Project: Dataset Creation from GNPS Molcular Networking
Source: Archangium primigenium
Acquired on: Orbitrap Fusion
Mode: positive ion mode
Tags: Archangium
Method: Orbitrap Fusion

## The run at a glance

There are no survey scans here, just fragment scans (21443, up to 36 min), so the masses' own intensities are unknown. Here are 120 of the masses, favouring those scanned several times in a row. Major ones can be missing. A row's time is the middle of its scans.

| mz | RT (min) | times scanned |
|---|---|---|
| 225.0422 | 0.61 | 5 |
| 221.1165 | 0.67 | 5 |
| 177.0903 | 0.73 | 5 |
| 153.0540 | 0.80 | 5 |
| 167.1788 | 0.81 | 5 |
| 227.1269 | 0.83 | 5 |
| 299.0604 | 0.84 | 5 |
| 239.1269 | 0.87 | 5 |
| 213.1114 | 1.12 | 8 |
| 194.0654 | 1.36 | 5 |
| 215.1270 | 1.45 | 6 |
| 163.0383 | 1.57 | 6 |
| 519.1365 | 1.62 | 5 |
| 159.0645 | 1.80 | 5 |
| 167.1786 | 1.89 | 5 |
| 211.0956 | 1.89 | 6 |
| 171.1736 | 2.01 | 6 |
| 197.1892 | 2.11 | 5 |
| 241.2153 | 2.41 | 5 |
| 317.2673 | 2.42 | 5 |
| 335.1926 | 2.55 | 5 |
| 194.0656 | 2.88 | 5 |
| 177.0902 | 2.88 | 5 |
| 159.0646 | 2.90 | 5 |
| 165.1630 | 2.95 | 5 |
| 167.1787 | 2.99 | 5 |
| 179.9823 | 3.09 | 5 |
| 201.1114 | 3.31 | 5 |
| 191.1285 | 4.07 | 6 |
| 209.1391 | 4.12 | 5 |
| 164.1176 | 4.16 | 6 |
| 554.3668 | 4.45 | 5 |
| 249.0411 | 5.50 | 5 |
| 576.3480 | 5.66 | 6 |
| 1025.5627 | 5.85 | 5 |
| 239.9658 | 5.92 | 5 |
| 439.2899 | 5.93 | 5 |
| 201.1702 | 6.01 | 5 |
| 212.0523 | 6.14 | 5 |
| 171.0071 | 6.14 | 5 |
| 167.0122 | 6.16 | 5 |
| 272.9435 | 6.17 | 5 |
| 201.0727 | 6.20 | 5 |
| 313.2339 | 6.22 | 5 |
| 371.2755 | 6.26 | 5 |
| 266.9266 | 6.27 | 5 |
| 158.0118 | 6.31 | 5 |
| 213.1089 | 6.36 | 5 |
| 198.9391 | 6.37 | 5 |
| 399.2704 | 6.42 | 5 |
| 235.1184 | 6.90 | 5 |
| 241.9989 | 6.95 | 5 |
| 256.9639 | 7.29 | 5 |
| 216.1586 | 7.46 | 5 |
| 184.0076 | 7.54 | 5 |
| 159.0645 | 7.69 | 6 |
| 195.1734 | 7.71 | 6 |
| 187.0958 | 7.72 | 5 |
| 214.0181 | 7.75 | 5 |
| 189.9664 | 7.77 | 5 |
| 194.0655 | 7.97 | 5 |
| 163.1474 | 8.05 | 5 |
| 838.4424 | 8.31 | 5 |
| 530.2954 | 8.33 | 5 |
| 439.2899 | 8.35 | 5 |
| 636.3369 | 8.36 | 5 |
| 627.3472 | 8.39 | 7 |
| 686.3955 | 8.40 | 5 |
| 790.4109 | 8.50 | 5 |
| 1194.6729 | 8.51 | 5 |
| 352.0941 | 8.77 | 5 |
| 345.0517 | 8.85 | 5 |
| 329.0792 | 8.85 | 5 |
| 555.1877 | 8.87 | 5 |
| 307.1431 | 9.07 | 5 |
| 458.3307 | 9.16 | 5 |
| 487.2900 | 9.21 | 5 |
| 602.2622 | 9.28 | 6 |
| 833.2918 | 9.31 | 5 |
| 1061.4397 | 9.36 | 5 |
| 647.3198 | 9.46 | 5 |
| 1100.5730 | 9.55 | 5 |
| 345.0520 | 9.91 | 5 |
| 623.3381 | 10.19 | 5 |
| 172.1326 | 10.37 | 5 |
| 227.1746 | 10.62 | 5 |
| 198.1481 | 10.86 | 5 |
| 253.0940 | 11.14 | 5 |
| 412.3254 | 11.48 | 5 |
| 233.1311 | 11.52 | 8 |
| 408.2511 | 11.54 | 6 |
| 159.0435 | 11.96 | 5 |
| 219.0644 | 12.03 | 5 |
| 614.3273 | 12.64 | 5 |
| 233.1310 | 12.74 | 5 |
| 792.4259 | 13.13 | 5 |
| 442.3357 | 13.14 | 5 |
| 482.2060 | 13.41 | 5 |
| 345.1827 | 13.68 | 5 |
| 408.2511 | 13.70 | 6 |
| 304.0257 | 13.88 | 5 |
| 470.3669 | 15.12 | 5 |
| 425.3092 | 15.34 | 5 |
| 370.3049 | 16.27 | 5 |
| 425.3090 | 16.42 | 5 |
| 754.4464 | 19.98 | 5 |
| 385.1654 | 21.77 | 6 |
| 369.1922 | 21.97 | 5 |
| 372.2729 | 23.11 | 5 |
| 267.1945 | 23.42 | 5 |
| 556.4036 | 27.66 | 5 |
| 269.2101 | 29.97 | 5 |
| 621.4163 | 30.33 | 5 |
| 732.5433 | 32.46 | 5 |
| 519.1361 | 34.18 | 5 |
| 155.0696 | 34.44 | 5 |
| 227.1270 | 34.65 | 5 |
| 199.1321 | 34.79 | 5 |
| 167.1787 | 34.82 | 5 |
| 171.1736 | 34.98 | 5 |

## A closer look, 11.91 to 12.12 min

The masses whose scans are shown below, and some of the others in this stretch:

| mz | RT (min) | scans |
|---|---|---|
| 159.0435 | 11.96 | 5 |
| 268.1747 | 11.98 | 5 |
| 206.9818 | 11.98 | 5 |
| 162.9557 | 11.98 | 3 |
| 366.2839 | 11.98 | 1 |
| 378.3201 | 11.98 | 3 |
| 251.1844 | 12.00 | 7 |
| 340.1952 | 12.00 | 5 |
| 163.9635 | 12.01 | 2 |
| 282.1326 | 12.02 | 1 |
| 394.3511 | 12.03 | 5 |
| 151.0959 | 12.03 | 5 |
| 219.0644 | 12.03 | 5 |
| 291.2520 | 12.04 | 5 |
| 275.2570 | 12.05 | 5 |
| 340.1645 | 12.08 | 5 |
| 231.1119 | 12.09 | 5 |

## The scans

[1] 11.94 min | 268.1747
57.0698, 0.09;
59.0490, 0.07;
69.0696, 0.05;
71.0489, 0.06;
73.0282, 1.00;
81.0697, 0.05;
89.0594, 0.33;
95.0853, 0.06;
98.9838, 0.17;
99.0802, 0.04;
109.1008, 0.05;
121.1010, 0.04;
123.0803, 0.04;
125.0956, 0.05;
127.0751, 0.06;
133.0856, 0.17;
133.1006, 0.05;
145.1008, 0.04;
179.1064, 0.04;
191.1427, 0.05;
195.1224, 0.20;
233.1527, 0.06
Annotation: Ion C11H26NO6+, likely [M+NH4]+ of C11H22O6; structure open. Confidence 0.98.
Assigned peaks:
  195.1224 C8H19O5+ loss of C3H7NO
  133.1006 C10H13+
  133.0856 C6H13O3+
  127.0751 C7H11O2+
  125.0956 C8H13O+
  123.0803 C8H11O+
  109.1008 C8H13+
  99.0802 C6H11O+
  95.0853 C7H11+
  89.0594 C4H9O2+
  81.0697 C6H9+
  73.0282 C3H5O2+
  71.0489 C4H7O+
  69.0696 C5H9+
  59.0490 C3H7O+
  57.0698 C4H9+

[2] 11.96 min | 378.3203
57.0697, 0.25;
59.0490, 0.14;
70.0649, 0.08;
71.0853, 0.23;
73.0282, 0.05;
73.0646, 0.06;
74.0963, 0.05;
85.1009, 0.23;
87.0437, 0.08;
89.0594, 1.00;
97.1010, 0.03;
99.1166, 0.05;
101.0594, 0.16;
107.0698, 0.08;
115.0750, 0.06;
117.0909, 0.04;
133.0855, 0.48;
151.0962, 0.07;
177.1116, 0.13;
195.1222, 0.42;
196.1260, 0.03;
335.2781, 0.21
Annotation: Ion formula C20H44NO5+; adduct and structure open. Confidence 0.99.
Assigned peaks:
  335.2781 C18H39O5+ loss of C2H5N
  195.1222 C8H19O5+
  151.0962 C6H15O4+
  115.0750 C6H11O2+
  107.0698 C4H11O3+
  101.0594 C5H9O2+
  99.1166 C7H15+
  87.0437 C4H7O2+
  85.1009 C6H13+
  73.0646 C4H9O+
  73.0282 C3H5O2+
  71.0853 C5H11+
  59.0490 C3H7O+
  57.0697 C4H9+

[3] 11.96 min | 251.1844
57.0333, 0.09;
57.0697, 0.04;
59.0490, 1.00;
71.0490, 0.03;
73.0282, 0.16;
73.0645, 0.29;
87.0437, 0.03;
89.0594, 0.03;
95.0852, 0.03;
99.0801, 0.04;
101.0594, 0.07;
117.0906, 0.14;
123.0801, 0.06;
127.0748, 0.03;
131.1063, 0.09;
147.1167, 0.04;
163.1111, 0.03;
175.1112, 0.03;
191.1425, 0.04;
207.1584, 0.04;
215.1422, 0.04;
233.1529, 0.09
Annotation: Ion C12H27O5+, likely [M+H]+ of C12H26O5; structure open. Confidence 1.00. Class: Organooxygen compounds.
Assigned peaks:
  207.1584 C10H23O4+ loss of C2H4O
  131.1063 C7H15O2+
  123.0801 C8H11O+
  117.0906 C6H13O2+
  101.0594 C5H9O2+
  73.0645 C4H9O+
  73.0282 C3H5O2+
  59.0490 C3H7O+
  57.0697 C4H9+
  57.0333 C3H5O+

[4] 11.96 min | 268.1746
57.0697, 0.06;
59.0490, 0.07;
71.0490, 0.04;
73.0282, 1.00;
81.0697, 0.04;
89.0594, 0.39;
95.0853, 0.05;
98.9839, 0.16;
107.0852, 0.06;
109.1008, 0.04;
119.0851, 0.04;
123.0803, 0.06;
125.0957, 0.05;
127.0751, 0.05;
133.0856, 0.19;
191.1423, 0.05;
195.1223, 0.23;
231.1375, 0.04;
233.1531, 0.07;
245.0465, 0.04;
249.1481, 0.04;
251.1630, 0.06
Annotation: Ion C11H26NO6+, likely [M+NH4]+ of C11H22O6; structure open. Confidence 0.98.
Assigned peaks:
  195.1223 C8H19O5+ loss of C3H7NO
  133.0856 C6H13O3+
  127.0751 C7H11O2+
  125.0957 C8H13O+
  123.0803 C8H11O+
  119.0851 C9H11+
  109.1008 C8H13+
  107.0852 C8H11+
  95.0853 C7H11+
  89.0594 C4H9O2+
  81.0697 C6H9+
  73.0282 C3H5O2+
  59.0490 C3H7O+
  57.0697 C4H9+

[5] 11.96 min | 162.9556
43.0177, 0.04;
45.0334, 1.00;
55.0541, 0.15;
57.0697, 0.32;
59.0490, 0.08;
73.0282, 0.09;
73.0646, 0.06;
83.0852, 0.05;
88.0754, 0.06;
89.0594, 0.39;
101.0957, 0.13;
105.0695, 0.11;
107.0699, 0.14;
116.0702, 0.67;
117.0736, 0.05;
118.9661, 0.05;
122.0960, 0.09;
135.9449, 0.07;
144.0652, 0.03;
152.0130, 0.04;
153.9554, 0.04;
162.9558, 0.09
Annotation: No annotation.

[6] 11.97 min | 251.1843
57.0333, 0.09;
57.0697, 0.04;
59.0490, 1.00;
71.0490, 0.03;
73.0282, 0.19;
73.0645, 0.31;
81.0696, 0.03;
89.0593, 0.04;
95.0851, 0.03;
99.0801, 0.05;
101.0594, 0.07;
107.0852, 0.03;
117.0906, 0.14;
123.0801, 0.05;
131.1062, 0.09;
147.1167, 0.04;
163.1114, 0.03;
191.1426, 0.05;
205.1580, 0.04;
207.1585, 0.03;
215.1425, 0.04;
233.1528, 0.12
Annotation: Ion C12H27O5+, likely [M+H]+ of C12H26O5; structure open. Confidence 1.00. Class: Organooxygen compounds.
Assigned peaks:
  131.1062 C7H15O2+
  123.0801 C8H11O+
  117.0906 C6H13O2+
  101.0594 C5H9O2+
  99.0801 C6H11O+
  73.0645 C4H9O+
  73.0282 C3H5O2+
  59.0490 C3H7O+
  57.0333 C3H5O+

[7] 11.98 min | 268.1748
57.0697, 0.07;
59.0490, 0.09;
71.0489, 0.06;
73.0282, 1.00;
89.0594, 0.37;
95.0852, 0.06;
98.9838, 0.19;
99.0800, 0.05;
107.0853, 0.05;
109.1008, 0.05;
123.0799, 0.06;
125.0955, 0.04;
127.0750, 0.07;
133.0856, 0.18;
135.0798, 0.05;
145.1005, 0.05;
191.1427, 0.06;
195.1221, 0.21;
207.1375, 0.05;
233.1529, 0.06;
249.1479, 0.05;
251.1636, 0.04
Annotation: Ion C11H26NO6+, likely [M+NH4]+ of C11H22O6; structure open. Confidence 0.98.
Assigned peaks:
  195.1221 C8H19O5+ loss of C3H7NO
  135.0798 C9H11O+
  133.0856 C6H13O3+
  127.0750 C7H11O2+
  125.0955 C8H13O+
  123.0799 C8H11O+
  109.1008 C8H13+
  107.0853 C8H11+
  99.0800 C6H11O+
  95.0852 C7H11+
  89.0594 C4H9O2+
  73.0282 C3H5O2+
  71.0489 C4H7O+
  59.0490 C3H7O+
  57.0697 C4H9+

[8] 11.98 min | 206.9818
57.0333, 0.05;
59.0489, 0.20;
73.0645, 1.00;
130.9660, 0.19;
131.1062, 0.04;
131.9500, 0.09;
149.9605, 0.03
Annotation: Unknown.

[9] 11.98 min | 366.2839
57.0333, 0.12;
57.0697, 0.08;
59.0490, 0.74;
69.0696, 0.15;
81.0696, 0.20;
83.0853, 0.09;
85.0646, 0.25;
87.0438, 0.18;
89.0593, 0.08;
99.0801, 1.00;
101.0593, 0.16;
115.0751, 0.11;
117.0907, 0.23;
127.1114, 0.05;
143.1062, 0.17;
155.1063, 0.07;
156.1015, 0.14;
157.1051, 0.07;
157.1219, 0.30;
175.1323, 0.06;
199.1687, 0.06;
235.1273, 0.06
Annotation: Ion C18H40NO6+, likely [M+NH4]+ of C18H36O6; structure open. Confidence 0.96.
Assigned peaks:
  199.1687 C12H23O2+
  175.1323 C9H19O3+
  157.1219 C9H17O2+
  156.1015 C8H14NO2+
  155.1063 C9H15O2+
  143.1062 C8H15O2+
  127.1114 C8H15O+
  117.0907 C6H13O2+
  115.0751 C6H11O2+
  101.0593 C5H9O2+
  99.0801 C6H11O+
  89.0593 C4H9O2+
  87.0438 C4H7O2+
  85.0646 C5H9O+
  83.0853 C6H11+
  81.0696 C6H9+
  69.0696 C5H9+
  59.0490 C3H7O+
  57.0697 C4H9+
  57.0333 C3H5O+

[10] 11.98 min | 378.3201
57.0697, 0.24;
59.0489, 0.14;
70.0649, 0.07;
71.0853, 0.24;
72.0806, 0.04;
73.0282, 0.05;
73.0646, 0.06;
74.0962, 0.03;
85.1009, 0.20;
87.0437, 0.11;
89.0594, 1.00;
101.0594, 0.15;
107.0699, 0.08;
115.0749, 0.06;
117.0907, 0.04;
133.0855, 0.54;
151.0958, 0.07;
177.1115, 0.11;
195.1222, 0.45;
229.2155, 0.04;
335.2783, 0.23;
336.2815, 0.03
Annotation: Ion formula C20H44NO5+; adduct and structure open. Confidence 0.99. Class: Organooxygen compounds.
Assigned peaks:
  335.2783 C18H39O5+ loss of C2H5N
  195.1222 C8H19O5+
  151.0958 C6H15O4+
  115.0749 C6H11O2+
  107.0699 C4H11O3+
  101.0594 C5H9O2+
  87.0437 C4H7O2+
  85.1009 C6H13+
  73.0646 C4H9O+
  73.0282 C3H5O2+
  71.0853 C5H11+
  59.0489 C3H7O+
  57.0697 C4H9+

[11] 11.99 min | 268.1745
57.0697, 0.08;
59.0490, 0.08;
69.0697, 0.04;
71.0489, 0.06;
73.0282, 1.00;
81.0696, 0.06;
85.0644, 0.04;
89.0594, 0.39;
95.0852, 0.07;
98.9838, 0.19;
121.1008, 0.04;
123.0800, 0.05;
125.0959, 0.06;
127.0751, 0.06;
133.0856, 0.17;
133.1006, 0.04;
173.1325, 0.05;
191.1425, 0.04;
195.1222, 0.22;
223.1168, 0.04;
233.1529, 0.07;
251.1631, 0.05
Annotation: Ion C11H26NO6+, likely [M+NH4]+ of C11H22O6; structure open. Confidence 0.98.
Assigned peaks:
  223.1168 C9H19O6+ loss of C2H7N
  195.1222 C8H19O5+ loss of C3H7NO
  133.1006 C10H13+
  133.0856 C6H13O3+
  127.0751 C7H11O2+
  125.0959 C8H13O+
  123.0800 C8H11O+
  121.1008 C9H13+
  95.0852 C7H11+
  89.0594 C4H9O2+
  81.0696 C6H9+
  73.0282 C3H5O2+
  71.0489 C4H7O+
  69.0697 C5H9+
  59.0490 C3H7O+
  57.0697 C4H9+

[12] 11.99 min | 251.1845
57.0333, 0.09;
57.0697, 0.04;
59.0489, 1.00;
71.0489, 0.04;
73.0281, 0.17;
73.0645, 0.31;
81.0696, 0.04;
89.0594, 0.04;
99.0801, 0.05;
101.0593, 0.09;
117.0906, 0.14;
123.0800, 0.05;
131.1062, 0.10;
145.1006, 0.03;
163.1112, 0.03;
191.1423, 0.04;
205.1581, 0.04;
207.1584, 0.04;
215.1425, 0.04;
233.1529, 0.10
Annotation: Ion C12H27O5+, likely [M+H]+ of C12H26O5; structure open. Confidence 1.00.
Assigned peaks:
  207.1584 C10H23O4+ loss of C2H4O
  131.1062 C7H15O2+
  123.0800 C8H11O+
  117.0906 C6H13O2+
  101.0593 C5H9O2+
  99.0801 C6H11O+
  73.0645 C4H9O+
  73.0281 C3H5O2+
  71.0489 C4H7O+
  59.0489 C3H7O+
  57.0333 C3H5O+

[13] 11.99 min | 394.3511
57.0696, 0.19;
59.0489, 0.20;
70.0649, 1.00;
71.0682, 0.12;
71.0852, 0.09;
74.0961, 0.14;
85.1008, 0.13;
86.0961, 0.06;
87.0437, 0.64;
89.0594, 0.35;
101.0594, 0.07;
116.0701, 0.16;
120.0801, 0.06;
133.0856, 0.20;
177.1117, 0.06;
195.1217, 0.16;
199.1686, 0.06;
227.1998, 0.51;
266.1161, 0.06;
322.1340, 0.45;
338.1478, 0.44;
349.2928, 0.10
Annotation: Tentative composition C21H48NO5+. Confidence 0.55.
Assigned peaks:
  349.2928 C19H41O5+ loss of C2H7N
  199.1686 C12H23O2+
  195.1217 C8H19O5+
  101.0594 C5H9O2+
  87.0437 C4H7O2+
  85.1008 C6H13+
  71.0852 C5H11+
  59.0489 C3H7O+
  57.0696 C4H9+

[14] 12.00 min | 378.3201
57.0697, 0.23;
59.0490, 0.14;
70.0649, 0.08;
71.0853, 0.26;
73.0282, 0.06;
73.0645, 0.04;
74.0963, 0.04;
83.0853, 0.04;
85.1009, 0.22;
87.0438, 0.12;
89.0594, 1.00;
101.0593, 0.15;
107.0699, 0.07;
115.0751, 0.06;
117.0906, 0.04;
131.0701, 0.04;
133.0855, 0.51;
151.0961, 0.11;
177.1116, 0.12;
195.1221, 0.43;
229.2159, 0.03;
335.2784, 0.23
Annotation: Ion formula C20H44NO5+; adduct and structure open. Confidence 0.99. Class: Organooxygen compounds.
Assigned peaks:
  335.2784 C18H39O5+ loss of C2H5N
  195.1221 C8H19O5+
  151.0961 C6H15O4+
  131.0701 C6H11O3+
  117.0906 C6H13O2+
  115.0751 C6H11O2+
  107.0699 C4H11O3+
  101.0593 C5H9O2+
  87.0438 C4H7O2+
  85.1009 C6H13+
  83.0853 C6H11+
  73.0645 C4H9O+
  73.0282 C3H5O2+
  71.0853 C5H11+
  59.0490 C3H7O+
  57.0697 C4H9+

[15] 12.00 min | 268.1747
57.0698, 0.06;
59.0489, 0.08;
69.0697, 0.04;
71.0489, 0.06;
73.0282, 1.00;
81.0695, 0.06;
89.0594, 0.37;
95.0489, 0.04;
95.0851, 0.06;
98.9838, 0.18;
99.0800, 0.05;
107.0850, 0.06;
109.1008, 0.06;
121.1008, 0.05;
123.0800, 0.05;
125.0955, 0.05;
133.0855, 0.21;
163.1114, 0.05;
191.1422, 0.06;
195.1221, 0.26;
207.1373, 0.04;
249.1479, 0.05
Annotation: Ion C11H26NO6+, likely [M+NH4]+ of C11H22O6; structure open. Confidence 0.98.
Assigned peaks:
  195.1221 C8H19O5+ loss of C3H7NO
  133.0855 C6H13O3+
  125.0955 C8H13O+
  123.0800 C8H11O+
  121.1008 C9H13+
  109.1008 C8H13+
  107.0850 C8H11+
  99.0800 C6H11O+
  95.0851 C7H11+
  95.0489 C6H7O+
  89.0594 C4H9O2+
  81.0695 C6H9+
  73.0282 C3H5O2+
  71.0489 C4H7O+
  69.0697 C5H9+
  59.0489 C3H7O+
  57.0698 C4H9+

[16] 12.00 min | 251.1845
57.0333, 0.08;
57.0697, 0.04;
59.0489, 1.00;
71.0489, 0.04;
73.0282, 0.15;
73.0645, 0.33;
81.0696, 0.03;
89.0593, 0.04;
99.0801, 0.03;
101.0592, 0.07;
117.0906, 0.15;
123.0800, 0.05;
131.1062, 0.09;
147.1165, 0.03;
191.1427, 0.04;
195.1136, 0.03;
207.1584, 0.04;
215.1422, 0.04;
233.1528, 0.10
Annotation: Ion C12H27O5+, likely [M+H]+ of C12H26O5; structure open. Confidence 1.00. Class: Organooxygen compounds.
Assigned peaks:
  131.1062 C7H15O2+
  123.0800 C8H11O+
  117.0906 C6H13O2+
  101.0592 C5H9O2+
  73.0645 C4H9O+
  73.0282 C3H5O2+
  59.0489 C3H7O+
  57.0333 C3H5O+

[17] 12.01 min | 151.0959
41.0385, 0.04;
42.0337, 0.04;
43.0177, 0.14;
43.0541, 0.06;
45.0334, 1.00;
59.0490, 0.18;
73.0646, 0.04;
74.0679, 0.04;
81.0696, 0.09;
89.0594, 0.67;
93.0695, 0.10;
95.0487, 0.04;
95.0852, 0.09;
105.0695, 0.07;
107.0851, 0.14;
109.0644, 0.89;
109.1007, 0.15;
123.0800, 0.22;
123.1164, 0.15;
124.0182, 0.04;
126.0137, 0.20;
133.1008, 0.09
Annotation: Ion C6H15O4+, likely [M+H]+ of C6H14O4; structure open. Confidence 0.99.
Assigned peaks:
  89.0594 C4H9O2+ loss of C2H6O2
  73.0646 C4H9O+ loss of C2H6O3
  59.0490 C3H7O+ loss of C3H8O3
  45.0334 C2H5O+
  43.0541 C3H7+
  43.0177 C2H3O+
  41.0385 C3H5+
Candidates for C6H14O4 [M+H]+, with the chance of each:
  Triethylene glycol, OCCOCCOCCO 15%
  not listed 85%

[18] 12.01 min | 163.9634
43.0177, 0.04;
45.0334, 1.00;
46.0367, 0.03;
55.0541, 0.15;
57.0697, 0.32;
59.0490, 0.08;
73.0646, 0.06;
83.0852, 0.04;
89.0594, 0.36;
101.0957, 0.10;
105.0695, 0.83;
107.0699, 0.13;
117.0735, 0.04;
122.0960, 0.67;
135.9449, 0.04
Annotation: No confident match or formula.

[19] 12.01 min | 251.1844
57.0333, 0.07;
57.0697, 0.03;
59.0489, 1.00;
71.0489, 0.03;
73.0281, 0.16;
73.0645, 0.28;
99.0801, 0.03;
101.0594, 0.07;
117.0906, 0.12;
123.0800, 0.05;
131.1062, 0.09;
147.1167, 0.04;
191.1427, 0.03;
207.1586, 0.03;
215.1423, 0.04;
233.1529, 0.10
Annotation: Ion C12H27O5+, likely [M+H]+ of C12H26O5; structure open. Confidence 1.00. Class: Organooxygen compounds.
Assigned peaks:
  147.1167 C11H15+
  131.1062 C7H15O2+
  123.0800 C8H11O+
  117.0906 C6H13O2+
  101.0594 C5H9O2+
  73.0645 C4H9O+
  73.0281 C3H5O2+
  59.0489 C3H7O+
  57.0333 C3H5O+

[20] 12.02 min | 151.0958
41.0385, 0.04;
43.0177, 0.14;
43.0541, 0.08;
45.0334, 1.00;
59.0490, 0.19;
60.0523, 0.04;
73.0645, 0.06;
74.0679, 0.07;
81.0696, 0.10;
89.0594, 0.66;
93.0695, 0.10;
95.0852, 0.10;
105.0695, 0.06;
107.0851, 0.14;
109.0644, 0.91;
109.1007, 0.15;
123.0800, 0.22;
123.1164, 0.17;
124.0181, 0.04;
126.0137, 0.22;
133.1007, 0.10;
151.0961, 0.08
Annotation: Ion C6H15O4+, likely [M+H]+ of C6H14O4; structure open.

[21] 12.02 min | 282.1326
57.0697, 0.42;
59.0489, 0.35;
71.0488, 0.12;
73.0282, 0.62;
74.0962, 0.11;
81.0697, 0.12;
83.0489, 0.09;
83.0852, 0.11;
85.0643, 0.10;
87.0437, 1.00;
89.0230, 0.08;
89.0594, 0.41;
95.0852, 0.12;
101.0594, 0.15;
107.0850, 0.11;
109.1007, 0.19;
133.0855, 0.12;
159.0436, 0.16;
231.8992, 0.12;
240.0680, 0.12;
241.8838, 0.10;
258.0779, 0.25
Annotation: Ion C14H20NO5+, likely [M+H]+ of C14H19NO5; structure open. Confidence 0.78.
Assigned peaks:
  133.0855 C6H13O3+
  109.1007 C8H13+
  107.0850 C8H11+
  101.0594 C5H9O2+
  95.0852 C7H11+
  89.0594 C4H9O2+
  89.0230 C3H5O3+
  87.0437 C4H7O2+
  85.0643 C5H9O+
  83.0852 C6H11+
  83.0489 C5H7O+
  81.0697 C6H9+
  74.0962 C4H12N+
  73.0282 C3H5O2+
  71.0488 C4H7O+
  59.0489 C3H7O+
  57.0697 C4H9+

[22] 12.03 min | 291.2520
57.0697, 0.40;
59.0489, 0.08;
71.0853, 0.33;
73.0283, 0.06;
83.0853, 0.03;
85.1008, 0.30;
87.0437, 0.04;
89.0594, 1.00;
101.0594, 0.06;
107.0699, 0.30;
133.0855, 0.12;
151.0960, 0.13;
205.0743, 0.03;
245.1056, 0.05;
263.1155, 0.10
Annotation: [M+H]+ of C16H34O4; a weak lead is 2-[2-(2-decoxyethoxy)ethoxy]ethanol, CCCCCCCCCCOCCOCCOCCO or something close to it. Confidence 0.55. Class: Organooxygen compounds.
Assigned peaks:
  151.0960 C6H15O4+
  107.0699 C4H11O3+
  101.0594 C5H9O2+
  87.0437 C4H7O2+
  85.1008 C6H13+
  73.0283 C3H5O2+
  71.0853 C5H11+
  59.0489 C3H7O+
  57.0697 C4H9+

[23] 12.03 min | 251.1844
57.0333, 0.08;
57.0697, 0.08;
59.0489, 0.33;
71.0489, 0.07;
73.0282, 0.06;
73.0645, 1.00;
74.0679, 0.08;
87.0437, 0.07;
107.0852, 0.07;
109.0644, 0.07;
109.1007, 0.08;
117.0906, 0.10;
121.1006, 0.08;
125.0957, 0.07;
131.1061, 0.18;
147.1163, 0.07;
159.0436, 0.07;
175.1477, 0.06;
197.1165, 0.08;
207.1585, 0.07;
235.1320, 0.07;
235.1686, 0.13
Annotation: Ion C12H27O5+, likely [M+H]+ of C12H26O5; structure open. Confidence 0.97.
Assigned peaks:
  207.1585 C10H23O4+ loss of C2H4O
  147.1163 C11H15+
  131.1061 C7H15O2+
  125.0957 C8H13O+
  121.1006 C9H13+
  117.0906 C6H13O2+
  109.1007 C8H13+
  109.0644 C7H9O+
  107.0852 C8H11+
  87.0437 C4H7O2+
  73.0645 C4H9O+
  73.0282 C3H5O2+
  71.0489 C4H7O+
  59.0489 C3H7O+
  57.0697 C4H9+
  57.0333 C3H5O+

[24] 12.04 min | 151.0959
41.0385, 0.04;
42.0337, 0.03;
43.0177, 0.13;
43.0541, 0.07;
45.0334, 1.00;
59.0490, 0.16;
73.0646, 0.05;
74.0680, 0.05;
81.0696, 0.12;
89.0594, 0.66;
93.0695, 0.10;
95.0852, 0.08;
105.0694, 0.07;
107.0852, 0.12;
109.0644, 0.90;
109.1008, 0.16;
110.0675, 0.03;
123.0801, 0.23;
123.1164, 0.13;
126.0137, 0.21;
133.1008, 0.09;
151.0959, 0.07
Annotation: Ion C6H15O4+, likely [M+H]+ of C6H14O4; structure open. Confidence 0.99.
Assigned peaks:
  151.0959 C6H15O4+ precursor
  89.0594 C4H9O2+ loss of C2H6O2
  73.0646 C4H9O+ loss of C2H6O3
  59.0490 C3H7O+ loss of C3H8O3
  45.0334 C2H5O+
  43.0541 C3H7+
  43.0177 C2H3O+
Candidates for C6H14O4 [M+H]+, with the chance of each:
  Triethylene glycol, OCCOCCOCCO 29%
  not listed 71%

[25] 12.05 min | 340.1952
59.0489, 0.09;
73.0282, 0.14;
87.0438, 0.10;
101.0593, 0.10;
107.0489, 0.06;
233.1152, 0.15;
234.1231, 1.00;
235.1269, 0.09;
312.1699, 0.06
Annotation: Low-mass fragments fit 107.0489 C7H7O+, 101.0593 C5H9O2+, 87.0438 C4H7O2+, 73.0282 C3H5O2+, 59.0489 C3H7O+.

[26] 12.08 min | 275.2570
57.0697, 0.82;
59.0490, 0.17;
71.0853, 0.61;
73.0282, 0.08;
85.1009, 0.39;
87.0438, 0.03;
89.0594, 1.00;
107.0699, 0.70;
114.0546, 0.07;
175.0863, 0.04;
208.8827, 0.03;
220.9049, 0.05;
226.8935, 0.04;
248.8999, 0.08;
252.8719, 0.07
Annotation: [M+H]+ of C16H34O3; probably 2-(2-dodecoxyethoxy)ethanol, CCCCCCCCCCCCOCCOCCO or a near isomer. Confidence 0.77. Class: Organooxygen compounds.
Assigned peaks:
  107.0699 C4H11O3+
  85.1009 C6H13+
  73.0282 C3H5O2+
  71.0853 C5H11+
  59.0490 C3H7O+
  57.0697 C4H9+

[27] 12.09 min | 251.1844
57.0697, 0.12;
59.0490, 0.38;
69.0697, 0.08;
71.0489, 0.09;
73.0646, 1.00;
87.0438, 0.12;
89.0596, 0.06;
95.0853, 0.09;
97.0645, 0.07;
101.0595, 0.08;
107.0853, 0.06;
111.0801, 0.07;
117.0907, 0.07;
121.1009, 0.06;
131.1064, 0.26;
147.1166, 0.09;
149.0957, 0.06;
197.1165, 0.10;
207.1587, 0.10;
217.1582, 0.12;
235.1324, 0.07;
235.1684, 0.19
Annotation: Ion C12H27O5+, likely [M+H]+ of C12H26O5; structure open. Confidence 0.98.
Assigned peaks:
  207.1587 C10H23O4+ loss of C2H4O
  149.0957 C10H13O+
  147.1166 C11H15+
  131.1064 C7H15O2+
  121.1009 C9H13+
  117.0907 C6H13O2+
  111.0801 C7H11O+
  107.0853 C8H11+
  101.0595 C5H9O2+
  97.0645 C6H9O+
  95.0853 C7H11+
  89.0596 C4H9O2+
  87.0438 C4H7O2+
  73.0646 C4H9O+
  71.0489 C4H7O+
  69.0697 C5H9+
  59.0490 C3H7O+
  57.0697 C4H9+

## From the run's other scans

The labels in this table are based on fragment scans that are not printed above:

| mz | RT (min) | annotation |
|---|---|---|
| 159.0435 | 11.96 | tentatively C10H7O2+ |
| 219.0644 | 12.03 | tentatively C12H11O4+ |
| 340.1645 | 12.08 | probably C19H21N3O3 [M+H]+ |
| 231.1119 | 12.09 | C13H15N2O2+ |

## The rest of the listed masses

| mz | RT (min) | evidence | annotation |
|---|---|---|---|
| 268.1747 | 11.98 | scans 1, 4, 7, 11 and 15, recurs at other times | probably C11H22O6 [M+NH4]+ (perhaps background, or a peak's tail) |
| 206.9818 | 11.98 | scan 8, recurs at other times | unknown (perhaps background, or a peak's tail) |
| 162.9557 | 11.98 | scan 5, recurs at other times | unknown (perhaps background, or a peak's tail) |
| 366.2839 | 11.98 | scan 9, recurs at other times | probably C18H36O6 [M+NH4]+ (perhaps background, or a peak's tail) |
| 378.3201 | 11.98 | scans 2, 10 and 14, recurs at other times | C20H44NO5+ (perhaps background, or a peak's tail) |
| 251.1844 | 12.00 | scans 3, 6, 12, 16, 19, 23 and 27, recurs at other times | probably C12H26O5 [M+H]+ (perhaps background, or a peak's tail) |
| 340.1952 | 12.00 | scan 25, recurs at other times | unknown (perhaps background, or a peak's tail) |
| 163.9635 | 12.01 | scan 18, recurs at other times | unknown (perhaps background, or a peak's tail) |
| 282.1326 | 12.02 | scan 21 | probably C14H19NO5 [M+H]+ |
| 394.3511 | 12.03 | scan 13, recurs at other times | tentatively C21H48NO5+ (perhaps background, or a peak's tail) |
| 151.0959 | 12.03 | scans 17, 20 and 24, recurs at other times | probably C6H14O4 [M+H]+ (perhaps background, or a peak's tail) |
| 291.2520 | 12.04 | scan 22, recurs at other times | tentatively 2-[2-(2-decoxyethoxy)ethoxy]ethanol or an isomer, C16H34O4 [M+H]+, usually a lab contaminant (perhaps background, or a peak's tail) |
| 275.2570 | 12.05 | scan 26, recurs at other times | likely 2-(2-dodecoxyethoxy)ethanol or an isomer, C16H34O3 [M+H]+, usually a lab contaminant (perhaps background, or a peak's tail) |